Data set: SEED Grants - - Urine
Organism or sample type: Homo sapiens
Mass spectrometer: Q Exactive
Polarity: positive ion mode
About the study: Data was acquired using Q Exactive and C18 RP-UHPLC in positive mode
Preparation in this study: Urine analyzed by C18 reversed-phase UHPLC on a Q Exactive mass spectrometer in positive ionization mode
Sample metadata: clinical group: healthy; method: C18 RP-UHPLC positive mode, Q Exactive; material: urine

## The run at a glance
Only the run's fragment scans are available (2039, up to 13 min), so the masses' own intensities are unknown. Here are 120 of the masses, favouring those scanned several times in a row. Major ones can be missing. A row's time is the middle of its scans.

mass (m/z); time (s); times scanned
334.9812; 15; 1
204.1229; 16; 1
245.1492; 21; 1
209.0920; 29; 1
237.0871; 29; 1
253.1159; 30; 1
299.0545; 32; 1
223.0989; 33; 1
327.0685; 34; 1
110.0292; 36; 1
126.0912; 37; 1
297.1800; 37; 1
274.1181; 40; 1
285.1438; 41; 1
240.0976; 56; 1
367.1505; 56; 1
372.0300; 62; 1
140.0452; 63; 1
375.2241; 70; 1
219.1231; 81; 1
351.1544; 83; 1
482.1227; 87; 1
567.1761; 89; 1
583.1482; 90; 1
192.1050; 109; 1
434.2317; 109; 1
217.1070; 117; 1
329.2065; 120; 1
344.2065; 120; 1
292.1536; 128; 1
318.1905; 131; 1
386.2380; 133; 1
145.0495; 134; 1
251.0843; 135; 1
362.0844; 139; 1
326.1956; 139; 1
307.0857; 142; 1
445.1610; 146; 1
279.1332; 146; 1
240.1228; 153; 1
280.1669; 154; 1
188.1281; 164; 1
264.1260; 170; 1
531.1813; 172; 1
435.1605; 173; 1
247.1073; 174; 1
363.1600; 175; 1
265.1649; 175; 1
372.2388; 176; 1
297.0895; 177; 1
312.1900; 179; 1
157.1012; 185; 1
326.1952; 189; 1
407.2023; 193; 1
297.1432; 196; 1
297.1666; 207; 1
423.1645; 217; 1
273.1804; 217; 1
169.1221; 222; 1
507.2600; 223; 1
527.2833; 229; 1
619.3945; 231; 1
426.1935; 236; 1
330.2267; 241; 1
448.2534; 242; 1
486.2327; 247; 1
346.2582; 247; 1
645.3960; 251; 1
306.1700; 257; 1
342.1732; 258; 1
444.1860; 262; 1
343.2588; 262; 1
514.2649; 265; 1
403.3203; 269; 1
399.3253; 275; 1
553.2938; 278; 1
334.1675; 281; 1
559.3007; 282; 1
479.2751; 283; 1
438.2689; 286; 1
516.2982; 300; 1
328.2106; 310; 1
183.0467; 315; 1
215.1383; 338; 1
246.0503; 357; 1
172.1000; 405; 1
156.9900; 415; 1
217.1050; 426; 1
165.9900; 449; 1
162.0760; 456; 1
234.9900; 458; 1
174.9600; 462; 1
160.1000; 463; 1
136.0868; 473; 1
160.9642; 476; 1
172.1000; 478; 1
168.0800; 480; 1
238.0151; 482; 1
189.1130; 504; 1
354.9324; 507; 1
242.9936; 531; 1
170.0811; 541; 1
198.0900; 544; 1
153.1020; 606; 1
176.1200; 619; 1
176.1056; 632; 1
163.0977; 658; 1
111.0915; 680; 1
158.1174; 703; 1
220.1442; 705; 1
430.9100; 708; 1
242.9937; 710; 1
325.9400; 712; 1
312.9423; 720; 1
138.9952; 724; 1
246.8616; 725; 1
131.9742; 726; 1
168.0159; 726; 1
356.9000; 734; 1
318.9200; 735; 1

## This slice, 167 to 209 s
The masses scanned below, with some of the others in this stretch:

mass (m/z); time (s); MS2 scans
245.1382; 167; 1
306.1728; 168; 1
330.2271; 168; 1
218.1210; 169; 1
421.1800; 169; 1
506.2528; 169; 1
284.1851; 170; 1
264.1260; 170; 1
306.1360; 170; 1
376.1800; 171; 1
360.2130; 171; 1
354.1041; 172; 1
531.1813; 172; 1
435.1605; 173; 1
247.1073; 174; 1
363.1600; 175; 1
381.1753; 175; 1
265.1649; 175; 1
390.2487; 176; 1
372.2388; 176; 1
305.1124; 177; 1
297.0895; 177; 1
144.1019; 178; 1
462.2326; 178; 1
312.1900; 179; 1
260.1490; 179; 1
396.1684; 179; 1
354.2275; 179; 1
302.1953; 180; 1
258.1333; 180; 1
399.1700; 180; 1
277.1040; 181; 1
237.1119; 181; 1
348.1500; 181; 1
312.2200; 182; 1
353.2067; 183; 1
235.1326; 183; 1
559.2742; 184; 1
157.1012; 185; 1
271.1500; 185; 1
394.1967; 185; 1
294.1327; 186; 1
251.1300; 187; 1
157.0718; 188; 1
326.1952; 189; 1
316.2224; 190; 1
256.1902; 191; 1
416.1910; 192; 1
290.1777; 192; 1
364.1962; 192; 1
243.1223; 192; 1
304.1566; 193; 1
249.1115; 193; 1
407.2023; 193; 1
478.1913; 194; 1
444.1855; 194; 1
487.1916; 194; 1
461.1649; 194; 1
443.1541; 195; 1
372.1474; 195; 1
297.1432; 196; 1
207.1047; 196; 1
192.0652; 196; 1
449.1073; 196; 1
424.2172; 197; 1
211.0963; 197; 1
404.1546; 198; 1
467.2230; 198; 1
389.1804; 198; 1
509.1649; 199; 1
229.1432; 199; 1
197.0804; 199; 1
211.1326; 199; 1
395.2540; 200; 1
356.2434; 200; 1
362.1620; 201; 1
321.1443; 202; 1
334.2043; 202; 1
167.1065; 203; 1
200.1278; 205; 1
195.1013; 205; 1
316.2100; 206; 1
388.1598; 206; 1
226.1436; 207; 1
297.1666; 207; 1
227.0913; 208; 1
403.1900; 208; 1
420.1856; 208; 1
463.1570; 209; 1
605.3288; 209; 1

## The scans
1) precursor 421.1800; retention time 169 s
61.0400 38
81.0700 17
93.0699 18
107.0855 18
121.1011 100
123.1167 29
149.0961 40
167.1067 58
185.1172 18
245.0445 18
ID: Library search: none. Formula candidates: C17H29N2O10+, score 0.51. Top candidate: [M+H]+ of C17H28N2O10. Assuming C17H29N2O10+: assigned product ions: 185.1172 C10H17O3+, 167.1067 C10H15O2+, 149.0961 C10H13O+, 123.1167 C9H15+, 121.1011 C9H13+, 107.0855 C8H11+, 93.0699 C7H9+, 81.0700 C6H9+.

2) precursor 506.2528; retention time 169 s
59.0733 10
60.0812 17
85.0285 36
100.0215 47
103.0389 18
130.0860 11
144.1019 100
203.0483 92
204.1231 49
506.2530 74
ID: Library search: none. Formula candidates: C22H40N3O8S+, score 0.20. Fragments with one fitting formula: 144.1019 C7H14NO2+, 103.0389 C4H7O3+, 85.0285 C4H5O2+, 60.0812 C3H10N+. Possible markers: 85.0285 (the acylcarnitine marker).

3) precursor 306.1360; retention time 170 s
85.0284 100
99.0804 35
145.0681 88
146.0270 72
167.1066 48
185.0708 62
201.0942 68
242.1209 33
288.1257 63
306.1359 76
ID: C13H24NO5S+; most likely C13H23NO5S as [M+H]+. No structure assigned. Confidence 0.77.
Fragment ions:
m/z 85.0284 C4H5O2+
m/z 99.0804 C6H11O+
m/z 145.0681 C7H13OS+
m/z 146.0270 C5H8NO2S+
m/z 167.1066 C10H15O2+
m/z 201.0942 C10H17O2S+
m/z 242.1209 C12H20NO2S+ (CH2O2 + H2O lost)
m/z 288.1257 C13H22NO4S+ (H2O lost)
m/z 306.1359 C13H24NO5S+ precursor

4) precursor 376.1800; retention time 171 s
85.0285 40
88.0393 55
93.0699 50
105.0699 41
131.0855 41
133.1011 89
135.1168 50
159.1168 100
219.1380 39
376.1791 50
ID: Tentative composition C17H30NO6S+. Confidence 0.78.
Fragment ions:
m/z 85.0285 C4H5O2+
m/z 88.0393 C3H6NO2+
m/z 93.0699 C7H9+
m/z 105.0699 C8H9+
m/z 131.0855 C10H11+
m/z 133.1011 C10H13+
m/z 135.1168 C10H15+
m/z 159.1168 C12H15+
m/z 219.1380 C14H19O2+
m/z 376.1791 C17H30NO6S+ precursor

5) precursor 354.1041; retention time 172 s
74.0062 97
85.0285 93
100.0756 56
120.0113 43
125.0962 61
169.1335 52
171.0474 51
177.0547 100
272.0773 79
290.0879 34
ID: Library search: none. Formula candidates: C13H24NO6S2+, score 0.25. Mass differences fit CH2O2 + H2O to 290.0879. Fragments with one fitting formula: 125.0962 C8H13O+, 100.0756 C5H10NO+, 85.0285 C4H5O2+.

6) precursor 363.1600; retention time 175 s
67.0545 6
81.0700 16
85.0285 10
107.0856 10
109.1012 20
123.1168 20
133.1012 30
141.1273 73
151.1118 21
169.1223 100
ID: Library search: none. Formula candidates: C23H23O4+, score 0.14. Fragments with one fitting formula: 169.1223 C10H17O2+, 151.1118 C10H15O+, 141.1273 C9H17O+, 133.1012 C10H13+, 123.1168 C9H15+, 109.1012 C8H13+, 107.0856 C8H11+, 85.0285 C4H5O2+, 81.0700 C6H9+, 67.0545 C5H7+.

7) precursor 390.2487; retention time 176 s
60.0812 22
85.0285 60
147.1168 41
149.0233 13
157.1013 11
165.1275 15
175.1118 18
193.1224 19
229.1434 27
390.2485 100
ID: C19H36NO7+; most likely C19H35NO7 as [M+H]+. No structure assigned. Confidence 0.98.
Fragment ions:
m/z 60.0812 C3H10N+
m/z 85.0285 C4H5O2+
m/z 147.1168 C11H15+
m/z 149.0233 C8H5O3+
m/z 157.1013 C12H13+
m/z 165.1275 C11H17O+
m/z 175.1118 C12H15O+
m/z 193.1224 C12H17O2+
m/z 229.1434 C12H21O4+
m/z 390.2485 C19H36NO7+ precursor

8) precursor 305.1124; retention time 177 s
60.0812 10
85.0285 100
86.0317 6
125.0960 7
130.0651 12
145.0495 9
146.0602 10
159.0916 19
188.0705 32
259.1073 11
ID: Best formula C15H16N2O5 as [M+H]+; not identified further.
Fragment ions:
m/z 60.0812 C3H10N+
m/z 85.0285 C4H5O2+
m/z 125.0960 C8H13O+
m/z 130.0651 C9H8N+
m/z 145.0495 C6H9O4+
m/z 146.0602 C9H8NO+
m/z 159.0916 C10H11N2+
m/z 188.0705 C11H10NO2+
m/z 259.1073 C14H15N2O3+ (CH2O2 lost)

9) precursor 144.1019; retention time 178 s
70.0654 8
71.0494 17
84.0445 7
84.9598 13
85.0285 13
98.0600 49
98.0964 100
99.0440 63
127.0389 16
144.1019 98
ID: Composition C7H14NO2+; not identified further. Confidence 1.00.
Fragment ions:
m/z 70.0654 C4H8N+ (C3H6O2 lost)
m/z 71.0494 C4H7O+ (C3H7NO lost)
m/z 84.0445 C4H6NO+ (C3H8O lost)
m/z 85.0285 C4H5O2+ (C3H9N lost)
m/z 98.0600 C5H8NO+ (C2H6O lost)
m/z 98.0964 C6H12N+ (CH2O2 lost)
m/z 99.0440 C5H7O2+ (C2H7N lost)
m/z 144.1019 C7H14NO2+ precursor

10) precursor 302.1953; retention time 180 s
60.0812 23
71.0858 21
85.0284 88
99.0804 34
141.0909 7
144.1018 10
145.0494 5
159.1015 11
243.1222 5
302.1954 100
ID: CAR 8:1;O, C15H27NO5, [M+H]+; acylcarnitine by its class-specific fragments. Only the carbons, unsaturation and extra oxygens of the chain are known.
Fragment ions:
m/z 60.0812 C3H10N+
m/z 71.0858 C5H11+
m/z 85.0284 C4H5O2+
m/z 99.0804 C6H11O+
m/z 141.0909 C8H13O2+
m/z 144.1018 C7H14NO2+
m/z 145.0494 C6H9O4+
m/z 159.1015 C8H15O3+
m/z 243.1222 C12H19O5+ (C3H9N lost)
m/z 302.1954 C15H28NO5+ precursor

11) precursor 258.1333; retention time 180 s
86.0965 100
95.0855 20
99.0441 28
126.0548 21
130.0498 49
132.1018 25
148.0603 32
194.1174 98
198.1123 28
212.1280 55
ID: C12H20NO5+; most likely C12H19NO5 as [M+H]+. No structure assigned. Confidence 0.98.
Fragment ions:
m/z 86.0965 C5H12N+
m/z 95.0855 C7H11+
m/z 99.0441 C5H7O2+
m/z 126.0548 C6H8NO2+
m/z 130.0498 C5H8NO3+
m/z 132.1018 C6H14NO2+
m/z 148.0603 C5H10NO4+
m/z 194.1174 C11H16NO2+ (CH2O2 + H2O lost)
m/z 198.1123 C10H16NO3+ (C2H4O2 lost)
m/z 212.1280 C11H18NO3+ (CH2O2 lost)
Candidates for C12H19NO5 [M+H]+, with the chance of each:
2-[[(E)-hept-2-enoyl]amino]pentanedioic acid, CCCCC=CC(=O)NC(CCC(=O)O)C(=O)O 0.18
CCC(C)C(NC(=O)CC=CCC(=O)O)C(=O)O (in silico) 0.03
not listed 0.79

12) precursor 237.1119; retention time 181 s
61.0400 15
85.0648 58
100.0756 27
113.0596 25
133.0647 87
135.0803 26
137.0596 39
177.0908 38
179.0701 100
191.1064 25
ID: C13H17O4+; most likely C13H16O4 as [M+H]+. No structure assigned. Confidence 0.79.
Fragment ions:
m/z 85.0648 C5H9O+
m/z 113.0596 C6H9O2+
m/z 133.0647 C9H9O+
m/z 135.0803 C9H11O+
m/z 137.0596 C8H9O2+
m/z 177.0908 C11H13O2+ (C2H4O2 lost)
m/z 179.0701 C10H11O3+ (C3H6O lost)
m/z 191.1064 C12H15O2+ (CH2O2 lost)

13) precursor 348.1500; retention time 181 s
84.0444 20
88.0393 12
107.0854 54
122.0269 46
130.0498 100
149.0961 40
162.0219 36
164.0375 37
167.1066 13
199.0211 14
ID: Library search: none. No formula scored well. Fragments with one fitting formula: 130.0498 C5H8NO3+, 107.0854 C8H11+, 88.0393 C3H6NO2+, 84.0444 C4H6NO+. Possible markers: 84.0444 (glutamate or glutamine fragment).

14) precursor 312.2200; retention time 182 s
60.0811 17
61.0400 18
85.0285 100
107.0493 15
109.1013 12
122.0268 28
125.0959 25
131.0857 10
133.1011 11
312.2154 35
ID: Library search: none. No formula scored well. Fragments with one fitting formula: 133.1011 C10H13+, 109.1013 C8H13+, 107.0493 C7H7O+, 85.0285 C4H5O2+, 60.0811 C3H10N+. Possible markers: 85.0285 (the acylcarnitine marker).

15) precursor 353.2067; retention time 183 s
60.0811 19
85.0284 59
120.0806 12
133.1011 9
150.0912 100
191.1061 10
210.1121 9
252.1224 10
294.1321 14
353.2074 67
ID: C18H29N2O5+; most likely C18H28N2O5 as [M+H]+. No structure assigned. Confidence 0.76.
Fragment ions:
m/z 60.0811 C3H10N+
m/z 85.0284 C4H5O2+
m/z 120.0806 C8H10N+
m/z 133.1011 C10H13+
m/z 150.0912 C9H12NO+
m/z 191.1061 C12H15O2+
m/z 210.1121 C11H16NO3+
m/z 252.1224 C13H18NO4+
m/z 294.1321 C15H20NO5+ (C3H9N lost)
m/z 353.2074 C18H29N2O5+ precursor

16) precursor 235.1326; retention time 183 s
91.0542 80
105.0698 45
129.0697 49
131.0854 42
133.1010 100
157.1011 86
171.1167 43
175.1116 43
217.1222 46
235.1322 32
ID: Composition C14H19O3+; not identified further. Confidence 1.00.
Fragment ions:
m/z 91.0542 C7H7+
m/z 105.0698 C8H9+
m/z 129.0697 C10H9+
m/z 131.0854 C10H11+
m/z 133.1010 C10H13+
m/z 157.1011 C12H13+ (C2H6O3 lost)
m/z 171.1167 C13H15+ (CH2O2 + H2O lost)
m/z 175.1116 C12H15O+ (C2H4O2 lost)
m/z 217.1222 C14H17O2+ (H2O lost)
m/z 235.1322 C14H19O3+ precursor

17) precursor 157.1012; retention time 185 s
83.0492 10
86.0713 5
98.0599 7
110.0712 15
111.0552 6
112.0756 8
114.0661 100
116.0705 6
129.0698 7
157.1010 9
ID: Tentative composition C12H13+. May be an in-source fragment. Much of the strong signal is not assigned to this ion.

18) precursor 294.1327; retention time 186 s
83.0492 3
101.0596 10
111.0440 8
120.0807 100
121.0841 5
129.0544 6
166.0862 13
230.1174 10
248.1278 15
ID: C15H20NO5+; most likely C15H19NO5 as [M+H]+. No structure assigned. Confidence 1.00.
Fragment ions:
m/z 101.0596 C5H9O2+
m/z 111.0440 C6H7O2+
m/z 120.0807 C8H10N+
m/z 129.0544 C6H9O3+
m/z 166.0862 C9H12NO2+
m/z 230.1174 C14H16NO2+ (CH2O2 + H2O lost)
m/z 248.1278 C14H18NO3+ (CH2O2 lost)
Candidates for C15H19NO5 [M+H]+, with the chance of each:
6-[(1-carboxy-2-phenylethyl)amino]-6-oxohexanoic acid, O=C(O)CCCCC(=O)NC(Cc1ccccc1)C(=O)O (in silico) 0.22
not listed 0.78

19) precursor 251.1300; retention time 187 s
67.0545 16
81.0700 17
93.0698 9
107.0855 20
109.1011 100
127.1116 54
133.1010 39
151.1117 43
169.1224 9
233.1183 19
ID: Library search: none. Formula candidates: C11H23O4S+, score 0.82. Top candidate: [M+H]+ of C11H22O4S. Assuming C11H23O4S+: fragments: 169.1224 C10H17O2+, 151.1117 C10H15O+, 133.1010 C10H13+, 127.1116 C8H15O+, 109.1011 C8H13+, 107.0855 C8H11+, 93.0698 C7H9+, 81.0700 C6H9+, 67.0545 C5H7+.

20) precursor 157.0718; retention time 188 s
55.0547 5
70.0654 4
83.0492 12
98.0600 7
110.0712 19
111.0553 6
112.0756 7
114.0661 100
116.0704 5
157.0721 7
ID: Composition C5H9N4O2+; not identified further. Confidence 1.00.
Fragment ions:
m/z 70.0654 C4H8N+ (CHN3O2 lost)
m/z 114.0661 C4H8N3O+ (HNCO lost)
m/z 157.0721 C5H9N4O2+ precursor

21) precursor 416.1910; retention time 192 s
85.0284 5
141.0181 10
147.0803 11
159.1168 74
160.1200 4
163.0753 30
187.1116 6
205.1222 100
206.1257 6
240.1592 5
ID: C19H30NO9+; most likely C19H26O9 as [M+NH4]+. No structure assigned. Confidence 1.00.
Fragment ions:
m/z 85.0284 C4H5O2+
m/z 141.0181 C6H5O4+
m/z 147.0803 C10H11O+
m/z 159.1168 C12H15+
m/z 163.0753 C10H11O2+
m/z 187.1116 C13H15O+
m/z 205.1222 C13H17O2+
m/z 240.1592 C13H22NO3+

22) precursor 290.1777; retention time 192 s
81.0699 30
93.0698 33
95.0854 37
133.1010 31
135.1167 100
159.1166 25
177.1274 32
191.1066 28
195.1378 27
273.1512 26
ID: Composition C14H28NO3S+; not identified further. Confidence 0.98.
Fragment ions:
m/z 81.0699 C6H9+
m/z 93.0698 C7H9+
m/z 95.0854 C7H11+
m/z 133.1010 C10H13+
m/z 135.1167 C10H15+
m/z 159.1166 C12H15+
m/z 177.1274 C12H17O+
m/z 195.1378 C12H19O2+
m/z 273.1512 C14H25O3S+ (NH3 lost)

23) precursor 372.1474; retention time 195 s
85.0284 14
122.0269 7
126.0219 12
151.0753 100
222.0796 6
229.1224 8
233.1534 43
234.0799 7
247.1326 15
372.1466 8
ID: C17H26NO6S+; most likely C17H25NO6S as [M+H]+. No structure assigned. Confidence 0.97.
Fragment ions:
m/z 85.0284 C4H5O2+
m/z 122.0269 C3H8NO2S+
m/z 126.0219 C2H8NO3S+
m/z 151.0753 C9H11O2+
m/z 222.0796 C8H16NO4S+
m/z 229.1224 C15H17O2+
m/z 233.1534 C15H21O2+
m/z 234.0799 C9H16NO4S+
m/z 247.1326 C15H19O3+
m/z 372.1466 C17H26NO6S+ precursor
Candidates for C17H25NO6S [M+H]+, with the chance of each:
Cc1c(O)cc2c(c1C)OC(C)(CCC(=O)NCCS(=O)(=O)O)CC2 (in silico) 0.21
not listed 0.79

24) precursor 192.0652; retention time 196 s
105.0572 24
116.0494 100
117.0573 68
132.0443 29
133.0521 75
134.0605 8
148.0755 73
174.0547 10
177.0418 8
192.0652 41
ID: C10H10NO3+; most likely C10H9NO3 as [M+H]+. No structure assigned. Confidence 1.00. Likely class: Indoles and derivatives.
Fragment ions:
m/z 105.0572 C7H7N+•
m/z 116.0494 C8H6N+ (C2H4O3 lost)
m/z 117.0573 C8H7N+•
m/z 132.0443 C8H6NO+ (C2H4O2 lost)
m/z 133.0521 C8H7NO+•
m/z 134.0605 C8H8NO+ (C2H2O2 lost)
m/z 148.0755 C9H10NO+ (CO2 lost)
m/z 174.0547 C10H8NO2+ (H2O lost)
m/z 192.0652 C10H10NO3+ precursor
Candidates for C10H9NO3 [M+H]+, with the chance of each:
1-Methoxyindole-3-carboxylic acid, COn1cc(C(=O)O)c2ccccc21 0.43
2-methoxyindole-1-carboxylic acid, COc1cc2ccccc2n1C(=O)O 0.03
not listed 0.54

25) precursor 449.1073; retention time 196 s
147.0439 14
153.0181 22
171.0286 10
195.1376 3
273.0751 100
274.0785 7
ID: Composition C21H21O11+; not identified further. Confidence 0.98.
Fragment ions:
m/z 147.0439 C9H7O2+
m/z 153.0181 C7H5O4+
m/z 171.0286 C7H7O5+
m/z 273.0751 C15H13O5+

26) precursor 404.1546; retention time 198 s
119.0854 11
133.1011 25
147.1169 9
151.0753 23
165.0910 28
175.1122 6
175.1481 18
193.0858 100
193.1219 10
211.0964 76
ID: Composition C17H26NO10+; not identified further. Confidence 1.00. Likely class: Organooxygen compounds.
Fragment ions:
m/z 119.0854 C9H11+
m/z 133.1011 C10H13+
m/z 147.1169 C11H15+
m/z 151.0753 C9H11O2+
m/z 165.0910 C10H13O2+
m/z 175.1122 C12H15O+
m/z 175.1481 C13H19+
m/z 193.0858 C11H13O3+
m/z 193.1219 C12H17O2+
m/z 211.0964 C11H15O4+

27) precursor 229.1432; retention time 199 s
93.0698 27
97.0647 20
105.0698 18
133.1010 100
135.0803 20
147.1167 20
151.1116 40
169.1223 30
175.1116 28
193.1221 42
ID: Composition C12H21O4+; not identified further. Confidence 1.00.
Fragment ions:
m/z 93.0698 C7H9+
m/z 97.0647 C6H9O+
m/z 105.0698 C8H9+
m/z 133.1010 C10H13+
m/z 135.0803 C9H11O+
m/z 147.1167 C11H15+
m/z 151.1116 C10H15O+ (C2H6O3 lost)
m/z 169.1223 C10H17O2+ (C2H4O2 lost)
m/z 175.1116 C12H15O+ (3 H2O lost)
m/z 193.1221 C12H17O2+ (2 H2O lost)

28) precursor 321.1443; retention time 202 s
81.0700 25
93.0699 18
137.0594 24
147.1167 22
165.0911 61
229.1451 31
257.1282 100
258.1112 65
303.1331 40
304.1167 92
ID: Composition C16H21N2O5+; not identified further. Confidence 0.97.
Fragment ions:
m/z 81.0700 C6H9+
m/z 93.0699 C7H9+
m/z 137.0594 C8H9O2+
m/z 147.1167 C11H15+
m/z 165.0911 C10H13O2+
m/z 229.1451 C15H19NO+•
m/z 257.1282 C15H17N2O2+ (CH2O2 + H2O lost)
m/z 258.1112 C15H16NO3+ (CH5NO2 lost)
m/z 303.1331 C16H19N2O4+ (H2O lost)
m/z 304.1167 C16H18NO5+ (NH3 lost)

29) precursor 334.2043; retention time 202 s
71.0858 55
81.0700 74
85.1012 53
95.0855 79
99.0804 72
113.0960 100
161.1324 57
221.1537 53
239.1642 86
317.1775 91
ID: The ion is best explained as C16H32NO4S+.
Fragment ions:
m/z 71.0858 C5H11+
m/z 81.0700 C6H9+
m/z 85.1012 C6H13+
m/z 95.0855 C7H11+
m/z 99.0804 C6H11O+
m/z 113.0960 C7H13O+
m/z 161.1324 C12H17+
m/z 221.1537 C14H21O2+
m/z 239.1642 C14H23O3+
m/z 317.1775 C16H29O4S+ (NH3 lost)

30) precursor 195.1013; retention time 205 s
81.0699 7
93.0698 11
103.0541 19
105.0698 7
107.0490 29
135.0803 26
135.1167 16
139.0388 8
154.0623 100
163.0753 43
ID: Formula C11H14O3, ion [M+H]+. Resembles 4-Allyl-2,6-dimethoxyphenol (C=CCc1cc(OC)c(O)c(OC)c1) but not peak for peak; possibly an isomer.
Fragment ions:
m/z 103.0541 C8H7+ (C3H8O3 lost)
m/z 105.0698 C8H9+ (C3H6O3 lost)
m/z 107.0490 C7H7O+ (C4H8O2 lost)
m/z 135.0803 C9H11O+ (C2H4O2 lost)
m/z 139.0388 C7H7O3+ (C4H8 lost)
m/z 154.0623 C8H10O3+•
m/z 163.0753 C10H11O2+ (CH4O lost)

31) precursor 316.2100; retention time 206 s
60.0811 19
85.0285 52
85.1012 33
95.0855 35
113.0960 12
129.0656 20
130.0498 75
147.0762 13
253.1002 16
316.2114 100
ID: [M+H]+ of CAR 9:1;O, C16H29NO5 (rule-based lipid annotation). The places of the oxygens and of any double bond are not determined.
Fragment ions:
m/z 60.0811 C3H10N+
m/z 85.0285 C4H5O2+
m/z 85.1012 C6H13+
m/z 95.0855 C7H11+
m/z 113.0960 C7H13O+
m/z 130.0498 C5H8NO3+
m/z 316.2114 C16H30NO5+ precursor

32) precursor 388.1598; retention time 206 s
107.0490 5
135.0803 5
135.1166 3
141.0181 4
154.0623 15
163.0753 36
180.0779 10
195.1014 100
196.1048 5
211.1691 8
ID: C17H26NO9+; most likely C17H22O9 as [M+NH4]+. No structure assigned. Confidence 0.99.
Fragment ions:
m/z 107.0490 C7H7O+
m/z 135.0803 C9H11O+
m/z 141.0181 C6H5O4+
m/z 154.0623 C8H10O3+•
m/z 163.0753 C10H11O2+
m/z 180.0779 C10H12O3+•
m/z 195.1014 C11H15O3+
m/z 211.1691 C13H23O2+
Candidates for C17H22O9 [M+NH4]+, with the chance of each:
C=CCc1cc(OC)c(OC2OC(C(=O)O)C(O)C(O)C2O)c(OC)c1 (in silico) 0.16
C=CCc1cc(OC)c(OC)c(OC2OC(C(=O)O)C(O)C(O)C2O)c1 (in silico) 0.04
not listed 0.80

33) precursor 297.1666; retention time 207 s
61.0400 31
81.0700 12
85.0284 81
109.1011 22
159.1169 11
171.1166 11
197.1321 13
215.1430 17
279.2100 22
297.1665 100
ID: C14H26NaO5+; most likely C14H26O5 as [M+Na]+. No structure assigned. Another ion of the same compound would help confirm this. Confidence 0.92.
Fragment ions:
m/z 81.0700 C6H9+
m/z 85.0284 C4H5O2+
m/z 109.1011 C8H13+
m/z 159.1169 C12H15+
m/z 171.1166 C13H15+
m/z 297.1665 C14H26NaO5+ precursor

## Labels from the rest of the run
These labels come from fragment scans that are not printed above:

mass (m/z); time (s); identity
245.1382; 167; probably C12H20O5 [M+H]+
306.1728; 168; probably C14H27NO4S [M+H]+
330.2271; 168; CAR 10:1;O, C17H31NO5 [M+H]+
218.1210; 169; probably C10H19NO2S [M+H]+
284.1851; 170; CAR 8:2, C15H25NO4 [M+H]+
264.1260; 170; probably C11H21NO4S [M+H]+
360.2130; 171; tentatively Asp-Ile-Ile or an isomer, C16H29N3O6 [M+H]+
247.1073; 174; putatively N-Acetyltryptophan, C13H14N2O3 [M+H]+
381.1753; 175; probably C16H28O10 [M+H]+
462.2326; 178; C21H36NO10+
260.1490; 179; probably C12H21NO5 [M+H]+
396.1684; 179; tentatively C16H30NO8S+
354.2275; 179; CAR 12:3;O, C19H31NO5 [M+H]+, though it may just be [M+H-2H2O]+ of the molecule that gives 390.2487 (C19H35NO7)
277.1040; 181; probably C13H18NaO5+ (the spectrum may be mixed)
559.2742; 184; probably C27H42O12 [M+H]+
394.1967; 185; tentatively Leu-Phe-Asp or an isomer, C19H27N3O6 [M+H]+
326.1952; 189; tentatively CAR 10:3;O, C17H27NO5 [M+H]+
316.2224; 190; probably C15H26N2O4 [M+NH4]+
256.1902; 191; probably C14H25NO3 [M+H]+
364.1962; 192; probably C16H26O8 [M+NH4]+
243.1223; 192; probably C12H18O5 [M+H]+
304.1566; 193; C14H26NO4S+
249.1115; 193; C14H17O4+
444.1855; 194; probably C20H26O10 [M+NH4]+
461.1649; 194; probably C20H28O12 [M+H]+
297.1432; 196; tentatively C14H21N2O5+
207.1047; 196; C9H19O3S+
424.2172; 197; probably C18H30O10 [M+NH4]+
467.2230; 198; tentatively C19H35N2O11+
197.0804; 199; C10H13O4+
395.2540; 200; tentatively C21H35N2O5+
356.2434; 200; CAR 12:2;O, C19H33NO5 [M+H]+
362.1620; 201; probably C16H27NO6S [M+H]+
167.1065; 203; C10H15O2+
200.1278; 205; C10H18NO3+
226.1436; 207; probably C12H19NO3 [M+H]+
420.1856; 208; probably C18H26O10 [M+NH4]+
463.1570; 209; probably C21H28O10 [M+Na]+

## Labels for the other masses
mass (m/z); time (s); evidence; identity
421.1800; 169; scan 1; unknown
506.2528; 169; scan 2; unknown
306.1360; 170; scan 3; probably C13H23NO5S [M+H]+
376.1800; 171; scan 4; tentatively C17H30NO6S+
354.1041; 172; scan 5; unknown
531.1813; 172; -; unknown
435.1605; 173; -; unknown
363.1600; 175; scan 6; unknown
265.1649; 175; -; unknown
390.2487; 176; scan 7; probably C19H35NO7 [M+H]+
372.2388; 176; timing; probably [M+H-H2O]+ of the molecule that gives 390.2487 (C19H35NO7)
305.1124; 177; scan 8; probably C15H16N2O5 [M+H]+
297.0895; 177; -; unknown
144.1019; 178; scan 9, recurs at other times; C7H14NO2+ (perhaps background, or a peak's tail)
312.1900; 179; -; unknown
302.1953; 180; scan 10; CAR 8:1;O, C15H27NO5 [M+H]+
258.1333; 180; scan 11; probably C12H19NO5 [M+H]+
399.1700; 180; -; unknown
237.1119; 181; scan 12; probably C13H16O4 [M+H]+
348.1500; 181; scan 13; unknown
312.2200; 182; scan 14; unknown
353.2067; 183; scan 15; probably C18H28N2O5 [M+H]+
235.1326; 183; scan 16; C14H19O3+
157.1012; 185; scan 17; tentatively C12H13+ (the spectrum may be mixed)
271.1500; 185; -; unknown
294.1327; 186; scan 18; probably C15H19NO5 [M+H]+
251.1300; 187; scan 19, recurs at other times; unknown (perhaps background, or a peak's tail)
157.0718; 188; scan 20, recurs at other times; C5H9N4O2+ (perhaps background, or a peak's tail)
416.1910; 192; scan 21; probably C19H26O9 [M+NH4]+
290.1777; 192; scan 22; C14H28NO3S+
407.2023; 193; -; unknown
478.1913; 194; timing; probably [M+NH4]+ of the molecule that gives 461.1649 (C20H28O12)
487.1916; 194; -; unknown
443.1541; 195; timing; probably [M+H-H2O]+ of the molecule that gives 461.1649 (C20H28O12)
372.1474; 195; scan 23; probably C17H25NO6S [M+H]+
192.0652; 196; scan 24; probably C10H9NO3 [M+H]+
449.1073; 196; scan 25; C21H21O11+
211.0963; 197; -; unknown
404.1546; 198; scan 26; C17H26NO10+
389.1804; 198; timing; probably [M+H-H2O]+ of the molecule that gives 424.2172 (C18H30O10)
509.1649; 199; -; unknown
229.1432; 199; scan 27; C12H21O4+
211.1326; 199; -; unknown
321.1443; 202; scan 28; C16H21N2O5+
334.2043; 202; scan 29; C16H32NO4S+
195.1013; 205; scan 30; tentatively 4-Allyl-2,6-dimethoxyphenol or an isomer, C11H14O3 [M+H]+
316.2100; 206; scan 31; CAR 9:1;O, C16H29NO5 [M+H]+
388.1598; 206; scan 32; probably C17H22O9 [M+NH4]+
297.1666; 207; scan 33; probably C14H26O5 [M+Na]+
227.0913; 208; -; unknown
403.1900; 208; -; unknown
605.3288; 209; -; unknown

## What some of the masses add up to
- At 176 s, 2 masses probably come from one molecule, C19H35NO7: 390.2487 [M+H]+ and 372.2388 [M+H-H2O]+.
- At 194 s, 3 masses probably come from one molecule, C20H28O12: 461.1649 [M+H]+, 478.1913 [M+NH4]+ and 443.1541 [M+H-H2O]+.
- At 197 s, 2 masses probably come from one molecule, C18H30O10: 424.2172 [M+NH4]+ and 389.1804 [M+H-H2O]+.